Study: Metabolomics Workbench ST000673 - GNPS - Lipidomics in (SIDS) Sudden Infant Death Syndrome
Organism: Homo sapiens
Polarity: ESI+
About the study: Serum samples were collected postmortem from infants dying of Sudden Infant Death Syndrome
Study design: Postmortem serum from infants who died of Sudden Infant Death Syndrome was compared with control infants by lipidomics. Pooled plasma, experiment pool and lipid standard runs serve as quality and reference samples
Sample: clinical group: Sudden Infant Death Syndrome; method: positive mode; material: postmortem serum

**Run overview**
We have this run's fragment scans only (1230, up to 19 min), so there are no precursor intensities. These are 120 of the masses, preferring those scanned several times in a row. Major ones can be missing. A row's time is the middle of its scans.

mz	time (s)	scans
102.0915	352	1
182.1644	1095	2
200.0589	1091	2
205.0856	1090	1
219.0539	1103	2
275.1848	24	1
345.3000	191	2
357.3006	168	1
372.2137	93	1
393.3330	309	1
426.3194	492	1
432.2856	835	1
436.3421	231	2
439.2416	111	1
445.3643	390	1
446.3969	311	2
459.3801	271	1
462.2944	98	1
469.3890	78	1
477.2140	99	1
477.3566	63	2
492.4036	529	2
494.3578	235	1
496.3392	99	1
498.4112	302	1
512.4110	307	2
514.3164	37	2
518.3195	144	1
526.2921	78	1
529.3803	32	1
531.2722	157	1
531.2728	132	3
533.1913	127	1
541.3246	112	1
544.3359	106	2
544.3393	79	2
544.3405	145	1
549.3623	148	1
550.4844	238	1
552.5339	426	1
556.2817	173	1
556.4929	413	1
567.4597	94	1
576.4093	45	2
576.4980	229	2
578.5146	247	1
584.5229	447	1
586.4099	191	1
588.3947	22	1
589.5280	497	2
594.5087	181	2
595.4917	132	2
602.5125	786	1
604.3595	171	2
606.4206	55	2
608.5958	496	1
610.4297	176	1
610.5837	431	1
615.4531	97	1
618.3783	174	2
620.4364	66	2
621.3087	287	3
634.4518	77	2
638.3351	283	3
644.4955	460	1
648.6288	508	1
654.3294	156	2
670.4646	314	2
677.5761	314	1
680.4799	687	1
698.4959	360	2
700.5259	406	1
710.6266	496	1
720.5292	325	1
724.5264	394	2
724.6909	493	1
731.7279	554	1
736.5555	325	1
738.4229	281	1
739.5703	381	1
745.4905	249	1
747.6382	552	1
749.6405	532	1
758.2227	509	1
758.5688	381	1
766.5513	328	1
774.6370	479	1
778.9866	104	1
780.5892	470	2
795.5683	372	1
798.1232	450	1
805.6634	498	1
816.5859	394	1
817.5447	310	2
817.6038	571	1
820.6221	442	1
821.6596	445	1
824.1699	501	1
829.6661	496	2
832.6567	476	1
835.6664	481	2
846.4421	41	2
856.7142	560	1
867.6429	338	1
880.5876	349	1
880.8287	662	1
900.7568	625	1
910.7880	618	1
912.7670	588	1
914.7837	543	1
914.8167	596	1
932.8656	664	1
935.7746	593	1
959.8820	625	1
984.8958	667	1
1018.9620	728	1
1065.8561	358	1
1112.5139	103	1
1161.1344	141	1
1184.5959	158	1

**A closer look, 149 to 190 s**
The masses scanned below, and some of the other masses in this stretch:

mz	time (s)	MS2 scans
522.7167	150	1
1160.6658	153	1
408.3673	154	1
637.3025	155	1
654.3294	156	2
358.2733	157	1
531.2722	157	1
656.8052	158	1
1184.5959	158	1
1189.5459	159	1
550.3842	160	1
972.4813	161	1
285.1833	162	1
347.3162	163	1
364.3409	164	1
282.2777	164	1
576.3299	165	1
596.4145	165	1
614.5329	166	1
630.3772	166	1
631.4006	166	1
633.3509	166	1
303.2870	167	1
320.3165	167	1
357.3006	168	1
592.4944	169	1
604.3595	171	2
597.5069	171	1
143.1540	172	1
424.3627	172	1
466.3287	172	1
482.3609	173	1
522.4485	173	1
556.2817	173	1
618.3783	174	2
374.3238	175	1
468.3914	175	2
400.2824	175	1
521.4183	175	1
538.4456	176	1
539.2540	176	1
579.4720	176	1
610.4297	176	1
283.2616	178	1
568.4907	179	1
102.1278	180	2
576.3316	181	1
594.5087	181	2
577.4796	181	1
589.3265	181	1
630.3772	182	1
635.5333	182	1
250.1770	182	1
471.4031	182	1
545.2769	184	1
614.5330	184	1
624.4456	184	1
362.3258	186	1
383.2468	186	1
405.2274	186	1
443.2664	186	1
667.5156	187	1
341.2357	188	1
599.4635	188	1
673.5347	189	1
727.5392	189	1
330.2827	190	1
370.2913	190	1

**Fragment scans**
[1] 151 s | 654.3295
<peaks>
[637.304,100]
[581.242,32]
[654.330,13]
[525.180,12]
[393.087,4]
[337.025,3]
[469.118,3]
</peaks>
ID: C33H54NO8P2+; most likely C33H50O8P2 as [M+NH4]+. No structure assigned.
Structure candidates for C33H50O8P2 [M+NH4]+, most likely first: 60% CC(C)(C)c1ccc(OP2(=O)OCC3(CO2)COP(=O)(Oc2ccc(C(C)(C)C)cc2C(C)(C)C)OC3)c(C(C)(C)C)c1; 40% not listed
Assigned peaks: 393.087 = C15H23O8P2+; 525.180 = C25H35O8P2+; 581.242 = C29H43O8P2+; 637.304 = C33H51O8P2+; 654.330 = precursor

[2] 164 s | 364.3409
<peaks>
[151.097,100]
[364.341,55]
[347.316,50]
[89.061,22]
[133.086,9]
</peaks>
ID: Likely 2-[2-(2-tetradecoxyethoxy)ethoxy]ethanol, CCCCCCCCCCCCCCOCCOCCOCCO or a close isomer (C20H42O4, [M+NH4]+). Likely class: Organooxygen compounds.
Assigned peaks: 151.097 = C6H15O4+; 347.316 = C20H43O4+; 364.341 = precursor

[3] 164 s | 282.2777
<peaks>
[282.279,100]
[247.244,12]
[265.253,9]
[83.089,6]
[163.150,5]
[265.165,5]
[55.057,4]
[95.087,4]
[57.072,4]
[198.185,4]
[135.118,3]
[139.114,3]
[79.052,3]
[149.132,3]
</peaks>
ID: Likely the lipid FA 18:1 amide (C18H35NO, [M+H]+).

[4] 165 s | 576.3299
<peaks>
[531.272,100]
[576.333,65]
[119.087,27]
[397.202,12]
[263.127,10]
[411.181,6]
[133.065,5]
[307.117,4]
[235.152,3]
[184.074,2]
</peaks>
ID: Losses from the precursor: C2H7N to 531.272. By mass alone: 119.087 C9H11+. Ranked ion formulas (unconfirmed): C35H46NO6+, score 0.15.

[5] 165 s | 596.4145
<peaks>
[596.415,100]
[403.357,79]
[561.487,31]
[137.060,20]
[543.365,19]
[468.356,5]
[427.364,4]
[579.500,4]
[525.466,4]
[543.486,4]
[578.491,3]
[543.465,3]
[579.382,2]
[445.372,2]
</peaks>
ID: C33H58NO8+; most likely C33H54O8 as [M+NH4]+. No structure assigned.
Assigned peaks: 137.060 = C8H9O2+; 403.357 = C27H47O2+; 468.356 = C23H50NO8+; 543.365 = C33H51O6+; 596.415 = precursor

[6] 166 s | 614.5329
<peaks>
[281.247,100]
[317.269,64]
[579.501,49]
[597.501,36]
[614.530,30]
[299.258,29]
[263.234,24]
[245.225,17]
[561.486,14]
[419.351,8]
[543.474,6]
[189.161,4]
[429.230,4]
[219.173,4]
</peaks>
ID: C36H72NO6+; most likely C36H68O6 as [M+NH4]+. No structure assigned.
Assigned peaks: 245.225 = C18H29+; 281.247 = C18H33O2+; 299.258 = C18H35O3+; 317.269 = C18H37O4+; 561.486 = C36H65O4+; 579.501 = C36H67O5+; 614.530 = precursor

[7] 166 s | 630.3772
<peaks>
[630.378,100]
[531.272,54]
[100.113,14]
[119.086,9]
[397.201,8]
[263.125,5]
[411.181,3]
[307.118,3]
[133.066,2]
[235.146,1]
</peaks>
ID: By mass alone: 119.086 C9H11+, 100.113 C6H14N+.

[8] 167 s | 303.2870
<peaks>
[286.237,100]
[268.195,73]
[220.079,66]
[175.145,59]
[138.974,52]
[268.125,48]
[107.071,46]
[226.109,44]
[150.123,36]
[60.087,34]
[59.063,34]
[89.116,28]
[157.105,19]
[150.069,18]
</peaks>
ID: Ion formula probably C18H39O3+. This ion alone may not settle the call.

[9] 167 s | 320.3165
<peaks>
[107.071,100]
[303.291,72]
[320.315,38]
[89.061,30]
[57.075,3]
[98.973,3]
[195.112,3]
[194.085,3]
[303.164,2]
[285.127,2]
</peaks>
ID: Tentatively 2-(2-tetradecoxyethoxy)ethanol, CCCCCCCCCCCCCCOCCOCCO or a related isomer (C18H38O3, [M+NH4]+).
Assigned peaks: 107.071 = C4H11O3+; 303.291 = C18H39O3+; 320.315 = precursor

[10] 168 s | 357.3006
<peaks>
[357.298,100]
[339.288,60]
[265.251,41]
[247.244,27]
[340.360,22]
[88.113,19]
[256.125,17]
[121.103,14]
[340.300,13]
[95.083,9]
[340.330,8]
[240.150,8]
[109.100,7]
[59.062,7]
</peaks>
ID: C21H41O4+; most likely C21H40O4 as [M+H]+. No structure assigned.

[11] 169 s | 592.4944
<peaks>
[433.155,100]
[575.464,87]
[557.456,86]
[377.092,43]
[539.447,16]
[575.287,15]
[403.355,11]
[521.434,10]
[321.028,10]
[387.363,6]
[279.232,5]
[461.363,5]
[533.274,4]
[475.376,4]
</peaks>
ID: C36H66NO5+; most likely C36H62O5 as [M+NH4]+. No structure assigned.
Assigned peaks: 279.232 = C18H31O2+; 387.363 = C27H47O+; 403.355 = C27H47O2+; 461.363 = C29H49O4+; 475.376 = C30H51O4+; 521.434 = C36H57O2+; 539.447 = C36H59O3+; 557.456 = C36H61O4+; 575.464 = C36H63O5+

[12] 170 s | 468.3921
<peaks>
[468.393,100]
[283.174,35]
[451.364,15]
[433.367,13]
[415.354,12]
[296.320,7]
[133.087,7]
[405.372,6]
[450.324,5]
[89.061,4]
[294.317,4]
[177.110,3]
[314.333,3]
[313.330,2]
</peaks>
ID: Losses from the precursor: NH3 to 451.364. By mass alone: 133.087 C6H13O3+.

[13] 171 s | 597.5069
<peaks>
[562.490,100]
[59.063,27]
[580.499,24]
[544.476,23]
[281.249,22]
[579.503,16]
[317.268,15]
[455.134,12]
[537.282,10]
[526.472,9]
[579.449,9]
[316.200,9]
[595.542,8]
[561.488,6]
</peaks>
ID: Ion formula probably C36H69O6+. This ion alone may not settle the call.

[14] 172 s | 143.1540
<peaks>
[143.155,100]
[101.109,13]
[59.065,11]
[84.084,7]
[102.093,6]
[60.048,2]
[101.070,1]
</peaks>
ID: Ion formula probably C8H19N2+. This ion alone may not settle the call.

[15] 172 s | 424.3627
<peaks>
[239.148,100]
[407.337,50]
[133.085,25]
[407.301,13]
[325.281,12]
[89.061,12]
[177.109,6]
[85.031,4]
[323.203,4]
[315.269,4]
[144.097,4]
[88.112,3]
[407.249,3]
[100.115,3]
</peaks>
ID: Losses from the precursor: NH3 to 407.337. By mass alone: 89.061 C4H9O2+.

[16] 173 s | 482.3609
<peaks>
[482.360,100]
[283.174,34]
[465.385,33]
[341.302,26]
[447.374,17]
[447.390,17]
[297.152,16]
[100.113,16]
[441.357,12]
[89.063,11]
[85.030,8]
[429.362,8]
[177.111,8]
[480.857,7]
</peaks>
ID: By mass alone: 100.113 C6H14N+.

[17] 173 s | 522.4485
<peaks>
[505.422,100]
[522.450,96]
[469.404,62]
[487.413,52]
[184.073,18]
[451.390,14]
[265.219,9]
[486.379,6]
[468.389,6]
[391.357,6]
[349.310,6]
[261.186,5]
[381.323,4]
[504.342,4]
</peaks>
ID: Ion formula probably C32H60NO4+. A better scan would help confirm this.
Assigned peaks: 261.186 = C17H25O2+; 349.310 = C23H41O2+; 391.357 = C26H47O2+; 469.404 = C32H53O2+; 487.413 = C32H55O3+; 505.422 = C32H57O4+; 522.450 = precursor

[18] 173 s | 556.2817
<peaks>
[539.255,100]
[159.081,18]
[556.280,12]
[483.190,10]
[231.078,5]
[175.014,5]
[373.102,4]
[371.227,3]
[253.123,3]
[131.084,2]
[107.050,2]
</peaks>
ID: Losses from the precursor: NH3 to 539.255. Ranked ion formulas (unconfirmed): C33H38N3O5+, score 0.14.

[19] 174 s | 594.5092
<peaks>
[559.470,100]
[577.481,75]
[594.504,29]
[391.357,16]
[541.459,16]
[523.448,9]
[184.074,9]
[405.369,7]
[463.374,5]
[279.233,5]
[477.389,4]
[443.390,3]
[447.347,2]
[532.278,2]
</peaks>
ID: C36H68NO5+; most likely C36H64O5 as [M+NH4]+. No structure assigned.
Assigned peaks: 279.233 = C18H31O2+; 391.357 = C26H47O2+; 523.448 = C36H59O2+; 541.459 = C36H61O3+; 559.470 = C36H63O4+; 577.481 = C36H65O5+; 594.504 = precursor

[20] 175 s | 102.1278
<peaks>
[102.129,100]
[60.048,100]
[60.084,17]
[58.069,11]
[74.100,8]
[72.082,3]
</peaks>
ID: Ion formula probably C6H16N+.

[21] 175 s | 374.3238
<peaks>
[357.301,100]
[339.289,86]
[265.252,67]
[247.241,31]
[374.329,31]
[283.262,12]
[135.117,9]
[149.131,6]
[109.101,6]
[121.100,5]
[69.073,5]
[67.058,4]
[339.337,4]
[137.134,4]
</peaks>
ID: [M+NH4]+ of MG 18:1, C21H40O4.
Assigned peaks: 109.101 = C8H13+; 121.100 = C9H13+; 135.117 = C10H15+; 247.241 = C18H31+; 265.252 = C18H33O+; 283.262 = C18H35O2+; 339.289 = C21H39O3+; 357.301 = C21H41O4+; 374.329 = precursor

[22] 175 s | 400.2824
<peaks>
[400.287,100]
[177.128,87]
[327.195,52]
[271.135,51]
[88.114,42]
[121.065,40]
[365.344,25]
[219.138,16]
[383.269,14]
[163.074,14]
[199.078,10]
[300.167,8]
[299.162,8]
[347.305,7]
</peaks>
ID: Ranked ion formulas (unconfirmed): C25H38NO3+, score 0.30.

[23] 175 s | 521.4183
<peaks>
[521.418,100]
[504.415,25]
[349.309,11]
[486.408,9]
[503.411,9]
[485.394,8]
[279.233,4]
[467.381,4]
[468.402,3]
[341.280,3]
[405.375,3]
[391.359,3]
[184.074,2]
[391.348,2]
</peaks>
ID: Ion formula probably C32H57O5+. A better scan would help confirm this.
Assigned peaks: 279.233 = C18H31O2+; 349.309 = C23H41O2+; 391.359 = C26H47O2+; 405.375 = C27H49O2+; 486.408 = C32H54O3+•; 503.411 = C32H55O4+; 504.415 = C32H56O4+•; 521.418 = precursor

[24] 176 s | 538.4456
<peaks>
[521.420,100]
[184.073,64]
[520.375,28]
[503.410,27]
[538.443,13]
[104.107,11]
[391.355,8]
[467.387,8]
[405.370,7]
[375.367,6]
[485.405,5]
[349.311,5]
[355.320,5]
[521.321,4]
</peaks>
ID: Losses from the precursor: NH3 to 521.420, H2O + NH3 to 503.410. By mass alone: 104.107 C5H14NO+.

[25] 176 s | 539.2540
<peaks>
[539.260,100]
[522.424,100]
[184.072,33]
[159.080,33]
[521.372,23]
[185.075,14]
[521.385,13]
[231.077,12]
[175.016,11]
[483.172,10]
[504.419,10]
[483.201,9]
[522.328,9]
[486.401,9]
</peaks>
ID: No confident match or formula.

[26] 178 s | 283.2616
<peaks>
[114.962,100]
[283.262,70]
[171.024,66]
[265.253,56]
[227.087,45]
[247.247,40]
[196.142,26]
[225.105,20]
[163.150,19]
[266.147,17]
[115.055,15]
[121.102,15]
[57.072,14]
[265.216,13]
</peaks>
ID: The ion is C18H35O2+. A better scan would help confirm this.

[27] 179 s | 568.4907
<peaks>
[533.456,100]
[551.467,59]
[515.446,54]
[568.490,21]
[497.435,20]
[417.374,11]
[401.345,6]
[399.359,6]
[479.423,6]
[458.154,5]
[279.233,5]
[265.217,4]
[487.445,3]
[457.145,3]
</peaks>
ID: Ion formula probably C34H66NO5+.
Assigned peaks: 265.217 = C17H29O2+; 279.233 = C18H31O2+; 479.423 = C34H55O+; 497.435 = C34H57O2+; 515.446 = C34H59O3+; 533.456 = C34H61O4+; 551.467 = C34H63O5+; 568.490 = precursor

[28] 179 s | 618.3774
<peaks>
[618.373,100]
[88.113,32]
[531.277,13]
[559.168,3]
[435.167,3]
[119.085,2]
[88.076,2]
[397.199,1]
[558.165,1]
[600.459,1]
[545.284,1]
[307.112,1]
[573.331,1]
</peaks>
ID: By mass alone: 119.085 C9H11+, 88.076 C4H10NO+.

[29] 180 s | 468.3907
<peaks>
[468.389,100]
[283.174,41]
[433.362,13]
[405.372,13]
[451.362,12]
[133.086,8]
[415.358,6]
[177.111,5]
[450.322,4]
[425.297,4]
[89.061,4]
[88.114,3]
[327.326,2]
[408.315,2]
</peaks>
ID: C24H54NO7+; most likely C24H50O7 as [M+NH4]+. No structure assigned. A better scan would help confirm this.
Structure candidates for C24H50O7 [M+NH4]+, most likely first: 41% Hexaethylene glycol monododecyl ether, CCCCCCCCCCCCOCCOCCOCCOCCOCCOCCO; 4% CCCCCCCCCCC(C)OCCOCCOCCOCCOCCOCCO (in silico); 3% CCCCCCCC(CCCC)OCCOCCOCCOCCOCCOCCO; 52% not listed
Assigned peaks: 283.174 = C12H27O7+; 327.326 = C21H43O2+; 451.362 = C24H51O7+; 468.389 = precursor

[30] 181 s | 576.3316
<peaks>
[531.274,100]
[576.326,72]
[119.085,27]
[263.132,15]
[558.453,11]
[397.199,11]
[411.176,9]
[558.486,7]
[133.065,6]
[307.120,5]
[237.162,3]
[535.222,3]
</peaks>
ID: Losses from the precursor: C2H7N to 531.274. By mass alone: 119.085 C9H11+.

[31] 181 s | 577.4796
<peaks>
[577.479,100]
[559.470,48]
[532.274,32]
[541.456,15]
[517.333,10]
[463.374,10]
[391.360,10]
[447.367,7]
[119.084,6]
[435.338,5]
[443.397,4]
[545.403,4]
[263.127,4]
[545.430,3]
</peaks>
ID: Comes out with scan 19, and the two masses fit one molecule, C36H64O5, as [M+NH4]+ there and [M+H]+ here. So this ion is probably C36H65O5+.

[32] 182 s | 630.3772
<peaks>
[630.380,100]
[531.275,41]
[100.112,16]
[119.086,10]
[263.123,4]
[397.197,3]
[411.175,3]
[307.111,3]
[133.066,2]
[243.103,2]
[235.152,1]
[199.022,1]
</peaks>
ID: By mass alone: 119.086 C9H11+, 100.112 C6H14N+.

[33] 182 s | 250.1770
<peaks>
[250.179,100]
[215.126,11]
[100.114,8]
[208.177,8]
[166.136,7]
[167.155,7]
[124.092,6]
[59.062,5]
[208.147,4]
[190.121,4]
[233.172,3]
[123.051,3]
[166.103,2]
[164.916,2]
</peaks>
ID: The ion is C13H25NNaO2+. This ion alone may not settle the call.

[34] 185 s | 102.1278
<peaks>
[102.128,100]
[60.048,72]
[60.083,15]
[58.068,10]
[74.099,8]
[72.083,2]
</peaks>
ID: Ion formula probably C6H16N+.

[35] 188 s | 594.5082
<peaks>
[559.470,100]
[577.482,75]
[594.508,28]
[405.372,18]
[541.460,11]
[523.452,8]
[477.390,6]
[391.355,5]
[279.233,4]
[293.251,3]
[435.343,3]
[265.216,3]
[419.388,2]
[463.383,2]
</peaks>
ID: C36H68NO5+; most likely C36H64O5 as [M+NH4]+. No structure assigned.
Assigned peaks: 391.355 = C26H47O2+; 405.372 = C27H49O2+; 523.452 = C36H59O2+; 541.460 = C36H61O3+; 559.470 = C36H63O4+; 577.482 = C36H65O5+; 594.508 = precursor

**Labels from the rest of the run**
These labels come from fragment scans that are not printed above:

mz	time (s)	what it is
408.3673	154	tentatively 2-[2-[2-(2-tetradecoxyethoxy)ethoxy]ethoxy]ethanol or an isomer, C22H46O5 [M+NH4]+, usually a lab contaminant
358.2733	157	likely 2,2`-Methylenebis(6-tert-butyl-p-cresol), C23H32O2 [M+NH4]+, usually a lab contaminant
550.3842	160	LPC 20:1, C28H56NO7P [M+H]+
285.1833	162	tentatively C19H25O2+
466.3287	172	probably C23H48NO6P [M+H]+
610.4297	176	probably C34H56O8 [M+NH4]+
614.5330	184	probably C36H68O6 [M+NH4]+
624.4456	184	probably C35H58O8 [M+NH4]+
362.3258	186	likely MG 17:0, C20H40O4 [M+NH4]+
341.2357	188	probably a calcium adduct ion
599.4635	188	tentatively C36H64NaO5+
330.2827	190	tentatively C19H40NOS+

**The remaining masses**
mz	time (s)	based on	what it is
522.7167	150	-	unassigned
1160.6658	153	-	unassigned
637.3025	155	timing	probably [M+H]+ of the molecule that gives 654.3294 (C33H50O8P2)
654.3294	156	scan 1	probably C33H50O8P2 [M+NH4]+
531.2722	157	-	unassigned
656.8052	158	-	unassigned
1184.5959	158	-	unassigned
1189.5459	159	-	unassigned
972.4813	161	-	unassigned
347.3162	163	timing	probably [M+H]+ of the molecule that gives 364.3409 (likely 2-[2-(2-tetradecoxyethoxy)ethoxy]ethanol or an isomer), usually a lab contaminant
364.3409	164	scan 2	likely 2-[2-(2-tetradecoxyethoxy)ethoxy]ethanol or an isomer, C20H42O4 [M+NH4]+, usually a lab contaminant
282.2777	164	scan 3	likely FA 18:1 amide, C18H35NO [M+H]+, usually a lab contaminant
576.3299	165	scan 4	unassigned
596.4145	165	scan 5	probably C33H54O8 [M+NH4]+
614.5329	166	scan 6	probably C36H68O6 [M+NH4]+
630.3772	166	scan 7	unassigned
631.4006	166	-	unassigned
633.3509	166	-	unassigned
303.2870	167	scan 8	tentatively C18H39O3+
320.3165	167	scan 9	tentatively 2-(2-tetradecoxyethoxy)ethanol or an isomer, C18H38O3 [M+NH4]+, usually a lab contaminant
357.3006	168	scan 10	probably C21H40O4 [M+H]+
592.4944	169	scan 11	probably C36H62O5 [M+NH4]+
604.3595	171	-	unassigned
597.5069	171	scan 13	tentatively C36H69O6+
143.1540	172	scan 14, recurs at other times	tentatively C8H19N2+ (perhaps background, or a peak's tail)
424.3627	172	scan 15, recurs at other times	unassigned (perhaps background, or a peak's tail)
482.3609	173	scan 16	unassigned
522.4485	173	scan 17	tentatively C32H60NO4+
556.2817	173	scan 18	unassigned
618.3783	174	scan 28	unassigned
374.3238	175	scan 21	MG 18:1, C21H40O4 [M+NH4]+
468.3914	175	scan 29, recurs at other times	probably C24H50O7 [M+NH4]+ (perhaps background, or a peak's tail)
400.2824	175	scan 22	unassigned
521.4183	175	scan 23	tentatively C32H57O5+
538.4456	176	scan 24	unassigned
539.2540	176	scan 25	unassigned
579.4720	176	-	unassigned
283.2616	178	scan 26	probably C18H35O2+
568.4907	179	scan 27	tentatively C34H66NO5+
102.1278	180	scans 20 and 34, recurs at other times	tentatively C6H16N+ (perhaps background, or a peak's tail)
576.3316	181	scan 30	unassigned
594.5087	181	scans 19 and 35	probably C36H64O5 [M+NH4]+
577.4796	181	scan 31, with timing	probably [M+H]+ of the molecule that gives 594.5087 (C36H64O5)
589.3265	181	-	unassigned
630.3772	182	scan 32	unassigned
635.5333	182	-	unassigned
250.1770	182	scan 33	probably C13H25NNaO2+
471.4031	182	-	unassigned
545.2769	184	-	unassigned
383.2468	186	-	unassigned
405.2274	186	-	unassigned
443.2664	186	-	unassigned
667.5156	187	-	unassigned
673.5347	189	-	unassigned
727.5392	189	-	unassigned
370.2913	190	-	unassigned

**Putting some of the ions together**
- At 156 s, 2 masses probably come from one molecule, C33H50O8P2: 654.3294 [M+NH4]+ and 637.3025 [M+H]+.
- At 164 s, 2 masses probably come from one molecule, likely 2-[2-(2-tetradecoxyethoxy)ethoxy]ethanol or an isomer (C20H42O4), usually a lab contaminant: 364.3409 [M+NH4]+ and 347.3162 [M+H]+.
- At 181 s, 2 masses probably come from one molecule, C36H64O5: 594.5087 [M+NH4]+ and 577.4796 [M+H]+.